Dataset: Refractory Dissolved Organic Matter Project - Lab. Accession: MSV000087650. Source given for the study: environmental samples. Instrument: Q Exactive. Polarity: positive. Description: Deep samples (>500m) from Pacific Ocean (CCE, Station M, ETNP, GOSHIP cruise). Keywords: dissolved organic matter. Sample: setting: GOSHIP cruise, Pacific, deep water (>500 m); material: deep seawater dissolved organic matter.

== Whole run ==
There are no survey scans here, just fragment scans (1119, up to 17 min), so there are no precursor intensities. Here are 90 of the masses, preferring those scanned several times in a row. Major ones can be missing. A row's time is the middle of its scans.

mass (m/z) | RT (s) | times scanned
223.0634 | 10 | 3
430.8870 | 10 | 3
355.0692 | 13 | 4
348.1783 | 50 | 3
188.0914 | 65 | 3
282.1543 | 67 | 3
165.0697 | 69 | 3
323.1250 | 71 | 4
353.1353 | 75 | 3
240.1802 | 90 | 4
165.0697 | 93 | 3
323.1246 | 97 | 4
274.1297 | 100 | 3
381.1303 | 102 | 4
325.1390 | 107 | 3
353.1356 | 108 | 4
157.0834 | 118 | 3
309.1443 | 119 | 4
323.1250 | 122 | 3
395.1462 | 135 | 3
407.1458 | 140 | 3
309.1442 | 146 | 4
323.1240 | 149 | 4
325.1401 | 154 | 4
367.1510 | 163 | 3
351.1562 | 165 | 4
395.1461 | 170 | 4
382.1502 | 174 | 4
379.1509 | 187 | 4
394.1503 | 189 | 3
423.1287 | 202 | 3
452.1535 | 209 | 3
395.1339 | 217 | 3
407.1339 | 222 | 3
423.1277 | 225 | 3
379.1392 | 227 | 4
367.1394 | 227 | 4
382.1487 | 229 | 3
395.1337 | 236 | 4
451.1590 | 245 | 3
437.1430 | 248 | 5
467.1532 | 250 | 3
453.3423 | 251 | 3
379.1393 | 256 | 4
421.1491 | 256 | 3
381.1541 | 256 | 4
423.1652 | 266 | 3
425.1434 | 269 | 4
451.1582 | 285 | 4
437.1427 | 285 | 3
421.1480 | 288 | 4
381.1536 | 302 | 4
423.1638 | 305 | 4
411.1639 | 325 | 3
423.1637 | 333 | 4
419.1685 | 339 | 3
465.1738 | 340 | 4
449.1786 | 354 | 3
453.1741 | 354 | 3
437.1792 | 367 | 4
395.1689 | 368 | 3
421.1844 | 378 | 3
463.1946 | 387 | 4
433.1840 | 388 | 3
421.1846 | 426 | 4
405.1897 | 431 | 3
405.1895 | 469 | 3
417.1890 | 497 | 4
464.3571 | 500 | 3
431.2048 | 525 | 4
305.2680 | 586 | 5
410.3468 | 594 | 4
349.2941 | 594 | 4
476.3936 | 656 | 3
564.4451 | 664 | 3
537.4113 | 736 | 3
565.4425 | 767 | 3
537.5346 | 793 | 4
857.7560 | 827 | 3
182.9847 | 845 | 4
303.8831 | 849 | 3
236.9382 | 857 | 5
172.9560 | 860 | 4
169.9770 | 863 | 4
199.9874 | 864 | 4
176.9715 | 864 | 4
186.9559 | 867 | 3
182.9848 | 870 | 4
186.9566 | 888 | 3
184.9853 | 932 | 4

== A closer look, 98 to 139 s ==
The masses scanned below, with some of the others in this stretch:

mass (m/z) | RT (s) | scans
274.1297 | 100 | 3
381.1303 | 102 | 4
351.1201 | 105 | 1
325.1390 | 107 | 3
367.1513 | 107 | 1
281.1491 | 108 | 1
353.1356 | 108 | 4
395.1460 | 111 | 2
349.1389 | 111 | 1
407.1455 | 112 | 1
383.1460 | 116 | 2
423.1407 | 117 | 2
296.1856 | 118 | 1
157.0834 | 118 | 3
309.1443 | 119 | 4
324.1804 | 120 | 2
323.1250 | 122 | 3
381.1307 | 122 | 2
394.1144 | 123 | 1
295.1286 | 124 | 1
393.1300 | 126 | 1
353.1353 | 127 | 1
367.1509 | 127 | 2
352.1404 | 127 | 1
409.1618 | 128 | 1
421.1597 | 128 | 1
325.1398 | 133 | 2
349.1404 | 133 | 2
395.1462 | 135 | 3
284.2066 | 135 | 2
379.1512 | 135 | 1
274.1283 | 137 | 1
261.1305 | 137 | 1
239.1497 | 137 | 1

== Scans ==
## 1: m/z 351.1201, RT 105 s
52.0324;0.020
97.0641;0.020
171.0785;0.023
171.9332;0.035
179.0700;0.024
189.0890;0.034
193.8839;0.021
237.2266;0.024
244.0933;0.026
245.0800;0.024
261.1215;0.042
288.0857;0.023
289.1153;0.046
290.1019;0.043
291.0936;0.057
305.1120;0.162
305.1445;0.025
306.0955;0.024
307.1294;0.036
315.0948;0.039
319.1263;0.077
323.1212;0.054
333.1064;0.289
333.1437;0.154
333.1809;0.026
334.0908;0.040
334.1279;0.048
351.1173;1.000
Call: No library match. No confident formula. Losses from the precursor: CO2 to 307.1294. Low-mass fragments fit 97.0641 C6H9O+.

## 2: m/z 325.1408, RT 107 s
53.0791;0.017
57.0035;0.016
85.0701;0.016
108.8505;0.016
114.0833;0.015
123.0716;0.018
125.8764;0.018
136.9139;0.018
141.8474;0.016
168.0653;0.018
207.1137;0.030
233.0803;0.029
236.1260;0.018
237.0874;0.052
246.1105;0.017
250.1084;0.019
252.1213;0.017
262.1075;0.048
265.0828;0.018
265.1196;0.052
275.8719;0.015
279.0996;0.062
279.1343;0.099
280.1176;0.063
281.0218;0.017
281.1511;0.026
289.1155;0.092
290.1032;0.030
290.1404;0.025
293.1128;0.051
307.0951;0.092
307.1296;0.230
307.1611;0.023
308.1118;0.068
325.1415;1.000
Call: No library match. No confident formula. Losses from the precursor: H2O to 307.1296, CH2O2 to 279.1343, C2H6O to 279.0996, C2H4O2 to 265.1196. Low-mass fragments fit 168.0653 C8H10NO3+.

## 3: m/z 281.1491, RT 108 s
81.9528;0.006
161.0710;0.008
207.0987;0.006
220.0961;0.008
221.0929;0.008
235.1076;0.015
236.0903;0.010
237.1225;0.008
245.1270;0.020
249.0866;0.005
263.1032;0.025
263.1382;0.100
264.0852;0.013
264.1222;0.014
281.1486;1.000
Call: Best ion formula, uncertain: C14H21N2O4+. This ion alone may not settle the call. Estimated probability 0.58.
Annotated peaks: 161.0710: C9H9N2O+; 220.0961: C12H14NO3+ (loss of C2H7NO); 235.1076: C12H15N2O3+ (loss of C2H6O); 236.0903: C12H14NO4+ (loss of C2H7N); 237.1225: C12H17N2O3+ (loss of C2H4O); 245.1270: C14H17N2O2+ (loss of 2 H2O); 263.1382: C14H19N2O3+ (loss of H2O); 264.1222: C14H18NO4+ (loss of NH3); 281.1486: C14H21N2O4+ precursor

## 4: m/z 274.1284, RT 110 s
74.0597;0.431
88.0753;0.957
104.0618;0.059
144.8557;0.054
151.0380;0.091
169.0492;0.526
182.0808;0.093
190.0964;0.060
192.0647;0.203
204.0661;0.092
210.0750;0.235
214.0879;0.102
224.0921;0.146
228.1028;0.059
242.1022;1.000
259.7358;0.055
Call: Best ion formula, uncertain: C12H20NO6+. Estimated probability 0.56.
Annotated peaks: 74.0597: C3H8NO+; 88.0753: C4H10NO+; 169.0492: C8H9O4+; 182.0808: C9H12NO3+ (loss of C3H8O3); 192.0647: C10H10NO3+; 210.0750: C10H12NO4+; 242.1022: C11H16NO5+ (loss of CH4O)

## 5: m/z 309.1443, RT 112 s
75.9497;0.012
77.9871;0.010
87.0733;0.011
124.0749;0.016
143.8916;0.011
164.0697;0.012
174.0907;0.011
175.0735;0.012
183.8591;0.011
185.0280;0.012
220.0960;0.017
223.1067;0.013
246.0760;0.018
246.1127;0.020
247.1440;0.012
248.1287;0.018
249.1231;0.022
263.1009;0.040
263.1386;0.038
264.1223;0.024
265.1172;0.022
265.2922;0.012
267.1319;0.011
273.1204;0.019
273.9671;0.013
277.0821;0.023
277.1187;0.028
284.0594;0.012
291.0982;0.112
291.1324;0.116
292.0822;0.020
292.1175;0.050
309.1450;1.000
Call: Composition C15H21N2O5+; not identified further. Estimated probability 1.00.
Annotated peaks: 124.0749: C7H10NO+; 164.0697: C9H10NO2+; 174.0907: C11H12NO+; 220.0960: C12H14NO3+ (loss of C3H7NO2); 223.1067: C11H15N2O3+ (loss of C4H6O2); 246.0760: C13H12NO4+; 247.1440: C14H19N2O2+ (loss of CH2O3); 249.1231: C13H17N2O3+ (loss of C2H4O2); 263.1009: C13H15N2O4+ (loss of C2H6O); 263.1386: C14H19N2O3+ (loss of CH2O2); 264.1223: C14H18NO4+ (loss of CH3NO); 265.1172: C13H17N2O4+ (loss of C2H4O); 267.1319: C13H19N2O4+ (loss of C2H2O); 291.1324: C15H19N2O4+ (loss of H2O); 292.1175: C15H18NO5+ (loss of NH3); 309.1450: C15H21N2O5+ precursor

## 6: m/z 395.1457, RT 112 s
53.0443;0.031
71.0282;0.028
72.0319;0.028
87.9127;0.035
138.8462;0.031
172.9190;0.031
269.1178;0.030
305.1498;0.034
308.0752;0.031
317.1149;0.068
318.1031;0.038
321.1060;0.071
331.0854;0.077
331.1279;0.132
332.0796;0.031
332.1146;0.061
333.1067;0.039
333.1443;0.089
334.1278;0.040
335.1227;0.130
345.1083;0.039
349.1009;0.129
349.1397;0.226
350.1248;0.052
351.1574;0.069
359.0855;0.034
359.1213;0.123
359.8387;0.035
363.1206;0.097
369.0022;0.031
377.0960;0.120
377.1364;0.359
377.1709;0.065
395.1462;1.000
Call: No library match. No confident formula. Losses from the precursor: CH2O2 to 349.1397, CH2O2 + H2O to 331.1279.

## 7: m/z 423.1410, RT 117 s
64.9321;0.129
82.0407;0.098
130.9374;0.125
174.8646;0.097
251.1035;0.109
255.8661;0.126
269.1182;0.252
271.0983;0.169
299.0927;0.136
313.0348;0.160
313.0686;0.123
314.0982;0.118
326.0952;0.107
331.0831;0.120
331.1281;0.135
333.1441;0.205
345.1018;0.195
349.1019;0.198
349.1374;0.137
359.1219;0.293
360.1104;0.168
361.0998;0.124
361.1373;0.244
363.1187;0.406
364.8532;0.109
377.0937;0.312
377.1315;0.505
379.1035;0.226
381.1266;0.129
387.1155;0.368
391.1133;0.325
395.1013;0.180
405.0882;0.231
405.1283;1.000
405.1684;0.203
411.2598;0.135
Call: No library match. No confident formula. Losses from the precursor: H2O to 405.1283, CH4O to 391.1133, C2H4O2 to 363.1187.

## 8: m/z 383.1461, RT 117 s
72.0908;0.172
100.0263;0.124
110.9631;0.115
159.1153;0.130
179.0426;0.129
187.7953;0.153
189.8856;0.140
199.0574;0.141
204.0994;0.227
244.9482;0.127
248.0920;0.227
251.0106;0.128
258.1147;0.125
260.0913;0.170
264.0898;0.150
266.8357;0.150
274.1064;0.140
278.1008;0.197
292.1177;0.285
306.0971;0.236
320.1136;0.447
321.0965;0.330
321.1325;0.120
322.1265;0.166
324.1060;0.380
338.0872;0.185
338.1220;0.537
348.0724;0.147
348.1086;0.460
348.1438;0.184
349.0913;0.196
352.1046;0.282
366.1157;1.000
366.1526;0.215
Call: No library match. No confident formula. Losses from the precursor: H2O + NH3 to 348.1086, C2H7N to 338.0872.

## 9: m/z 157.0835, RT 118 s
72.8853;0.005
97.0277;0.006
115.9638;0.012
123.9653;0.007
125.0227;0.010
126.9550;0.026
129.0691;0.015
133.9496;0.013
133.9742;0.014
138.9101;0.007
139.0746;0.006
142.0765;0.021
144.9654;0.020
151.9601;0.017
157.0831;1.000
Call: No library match. No confident formula. Low-mass fragments fit 97.0277 C5H5O2+.

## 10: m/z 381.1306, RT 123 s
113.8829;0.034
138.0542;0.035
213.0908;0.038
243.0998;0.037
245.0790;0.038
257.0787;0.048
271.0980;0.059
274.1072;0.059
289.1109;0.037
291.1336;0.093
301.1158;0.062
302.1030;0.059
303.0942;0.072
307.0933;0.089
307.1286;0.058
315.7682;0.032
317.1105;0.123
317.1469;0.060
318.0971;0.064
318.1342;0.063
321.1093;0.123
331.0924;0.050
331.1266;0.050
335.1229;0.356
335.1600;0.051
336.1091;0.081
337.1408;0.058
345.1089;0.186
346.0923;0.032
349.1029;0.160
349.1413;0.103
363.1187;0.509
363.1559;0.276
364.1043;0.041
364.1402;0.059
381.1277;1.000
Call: Likely metal adduct ion. Estimated probability 0.64.

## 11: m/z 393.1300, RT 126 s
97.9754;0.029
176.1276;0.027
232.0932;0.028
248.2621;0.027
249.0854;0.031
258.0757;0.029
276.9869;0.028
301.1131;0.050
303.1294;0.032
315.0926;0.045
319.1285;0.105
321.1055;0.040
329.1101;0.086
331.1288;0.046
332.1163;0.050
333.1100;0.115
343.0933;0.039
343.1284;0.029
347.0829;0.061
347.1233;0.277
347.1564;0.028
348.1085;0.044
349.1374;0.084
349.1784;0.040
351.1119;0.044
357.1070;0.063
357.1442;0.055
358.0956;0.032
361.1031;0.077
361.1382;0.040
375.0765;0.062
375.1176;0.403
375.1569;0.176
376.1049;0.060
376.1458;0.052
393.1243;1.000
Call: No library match. No confident formula. Losses from the precursor: H2O to 375.1176, CH4O to 361.1031, CH2O2 to 347.1233, C2H2O3 to 319.1285.

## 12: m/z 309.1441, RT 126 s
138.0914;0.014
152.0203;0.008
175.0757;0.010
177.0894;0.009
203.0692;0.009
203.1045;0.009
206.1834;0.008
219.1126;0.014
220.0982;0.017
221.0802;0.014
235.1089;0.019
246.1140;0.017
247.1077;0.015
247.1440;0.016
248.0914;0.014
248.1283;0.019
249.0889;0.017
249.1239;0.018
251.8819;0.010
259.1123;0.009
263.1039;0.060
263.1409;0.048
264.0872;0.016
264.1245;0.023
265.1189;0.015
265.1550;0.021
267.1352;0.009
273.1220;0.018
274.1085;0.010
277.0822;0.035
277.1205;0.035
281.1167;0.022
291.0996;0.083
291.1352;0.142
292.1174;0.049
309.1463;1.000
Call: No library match. No confident formula. Losses from the precursor: NH3 to 292.1174, 2 H2O to 273.1220, CO2 to 265.1550.

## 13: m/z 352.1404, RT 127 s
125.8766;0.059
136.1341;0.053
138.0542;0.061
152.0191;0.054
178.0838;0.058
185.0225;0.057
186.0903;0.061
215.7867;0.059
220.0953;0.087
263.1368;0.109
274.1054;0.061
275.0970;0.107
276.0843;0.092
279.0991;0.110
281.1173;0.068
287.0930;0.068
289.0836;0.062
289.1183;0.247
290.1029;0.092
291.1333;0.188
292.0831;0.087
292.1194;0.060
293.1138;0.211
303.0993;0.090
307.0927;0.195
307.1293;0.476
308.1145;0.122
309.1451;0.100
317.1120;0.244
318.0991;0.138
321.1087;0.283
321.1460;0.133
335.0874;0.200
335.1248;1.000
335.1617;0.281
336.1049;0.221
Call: Likely metal adduct ion. Estimated probability 0.62.

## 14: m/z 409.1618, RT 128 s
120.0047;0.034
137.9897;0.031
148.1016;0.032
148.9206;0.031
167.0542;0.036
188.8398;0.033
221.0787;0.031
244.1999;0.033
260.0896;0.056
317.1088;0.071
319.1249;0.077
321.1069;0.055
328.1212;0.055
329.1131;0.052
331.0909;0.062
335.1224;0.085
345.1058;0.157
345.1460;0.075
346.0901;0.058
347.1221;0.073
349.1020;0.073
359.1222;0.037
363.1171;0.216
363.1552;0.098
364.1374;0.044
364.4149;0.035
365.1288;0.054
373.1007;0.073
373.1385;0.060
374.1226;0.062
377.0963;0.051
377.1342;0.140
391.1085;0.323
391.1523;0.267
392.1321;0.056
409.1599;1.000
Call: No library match. No confident formula. Losses from the precursor: CH4O to 377.1342, CH2O2 to 363.1552, CH2O2 + H2O to 345.1460.

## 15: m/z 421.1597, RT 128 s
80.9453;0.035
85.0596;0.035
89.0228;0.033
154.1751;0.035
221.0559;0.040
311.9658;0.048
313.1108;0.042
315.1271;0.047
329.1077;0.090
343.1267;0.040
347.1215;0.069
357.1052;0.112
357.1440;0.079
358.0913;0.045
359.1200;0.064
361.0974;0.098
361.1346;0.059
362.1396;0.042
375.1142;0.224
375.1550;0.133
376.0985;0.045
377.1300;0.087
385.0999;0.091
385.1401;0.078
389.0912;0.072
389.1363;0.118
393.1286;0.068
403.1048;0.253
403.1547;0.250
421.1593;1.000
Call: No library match. No confident formula. Losses from the precursor: C2H4 to 393.1286, CH2O2 + H2O to 357.1440. Low-mass fragments fit 89.0228 C3H5O3+.

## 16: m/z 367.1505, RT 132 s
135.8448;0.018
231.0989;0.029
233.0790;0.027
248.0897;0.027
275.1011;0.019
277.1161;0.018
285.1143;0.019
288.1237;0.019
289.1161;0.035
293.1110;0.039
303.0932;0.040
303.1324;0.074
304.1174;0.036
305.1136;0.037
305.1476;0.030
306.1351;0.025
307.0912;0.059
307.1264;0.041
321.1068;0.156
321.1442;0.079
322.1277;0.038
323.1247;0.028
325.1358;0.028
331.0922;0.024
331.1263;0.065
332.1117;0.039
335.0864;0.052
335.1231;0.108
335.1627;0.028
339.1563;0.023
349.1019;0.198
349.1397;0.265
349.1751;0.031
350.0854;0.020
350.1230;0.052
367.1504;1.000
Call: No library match. No confident formula. Losses from the precursor: NH3 to 350.1230, H2O to 349.1397, CH4O to 335.1231, CH2O2 to 321.1442.

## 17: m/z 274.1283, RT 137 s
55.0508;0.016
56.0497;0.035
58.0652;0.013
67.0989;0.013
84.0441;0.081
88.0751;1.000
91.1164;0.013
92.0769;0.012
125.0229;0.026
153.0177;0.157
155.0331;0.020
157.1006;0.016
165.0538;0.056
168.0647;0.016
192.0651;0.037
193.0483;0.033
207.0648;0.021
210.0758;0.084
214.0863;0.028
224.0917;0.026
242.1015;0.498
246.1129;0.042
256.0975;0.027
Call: Best ion formula, uncertain: C12H20NO6+. Estimated probability 0.56.
Annotated peaks: 84.0441: C4H6NO+; 88.0751: C4H10NO+; 165.0538: C9H9O3+; 210.0758: C10H12NO4+; 242.1015: C11H16NO5+ (loss of CH4O)

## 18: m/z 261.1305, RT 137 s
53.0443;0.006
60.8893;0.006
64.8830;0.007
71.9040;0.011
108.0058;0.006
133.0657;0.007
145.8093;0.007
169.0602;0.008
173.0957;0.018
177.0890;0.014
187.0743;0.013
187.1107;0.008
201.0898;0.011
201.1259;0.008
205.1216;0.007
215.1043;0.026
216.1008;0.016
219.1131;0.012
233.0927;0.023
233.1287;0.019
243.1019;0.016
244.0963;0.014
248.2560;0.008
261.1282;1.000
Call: Composition C10H22NaO6+; not identified further. This ion alone may not settle the call.

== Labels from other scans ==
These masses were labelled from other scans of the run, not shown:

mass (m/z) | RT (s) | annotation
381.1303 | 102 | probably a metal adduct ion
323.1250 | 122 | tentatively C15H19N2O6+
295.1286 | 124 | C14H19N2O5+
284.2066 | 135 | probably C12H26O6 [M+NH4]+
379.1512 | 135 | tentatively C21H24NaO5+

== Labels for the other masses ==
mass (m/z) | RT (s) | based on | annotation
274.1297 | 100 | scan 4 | tentatively C12H20NO6+
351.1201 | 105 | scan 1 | unknown
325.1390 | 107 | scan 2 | unknown
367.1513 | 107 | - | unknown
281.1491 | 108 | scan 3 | tentatively C14H21N2O4+
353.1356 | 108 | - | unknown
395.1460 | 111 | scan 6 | unknown
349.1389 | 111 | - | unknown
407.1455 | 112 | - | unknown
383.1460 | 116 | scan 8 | unknown
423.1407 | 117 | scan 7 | unknown
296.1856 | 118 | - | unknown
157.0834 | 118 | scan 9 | unknown
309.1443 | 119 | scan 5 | C15H21N2O5+
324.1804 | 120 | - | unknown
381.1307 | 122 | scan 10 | probably a metal adduct ion
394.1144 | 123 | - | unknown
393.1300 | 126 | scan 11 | unknown
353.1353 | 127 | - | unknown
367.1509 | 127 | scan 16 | unknown
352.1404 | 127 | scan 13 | probably a metal adduct ion
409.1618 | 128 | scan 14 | unknown
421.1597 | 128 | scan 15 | unknown
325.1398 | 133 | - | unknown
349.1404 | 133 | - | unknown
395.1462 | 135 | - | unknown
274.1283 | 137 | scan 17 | tentatively C12H20NO6+
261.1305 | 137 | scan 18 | probably C10H22NaO6+
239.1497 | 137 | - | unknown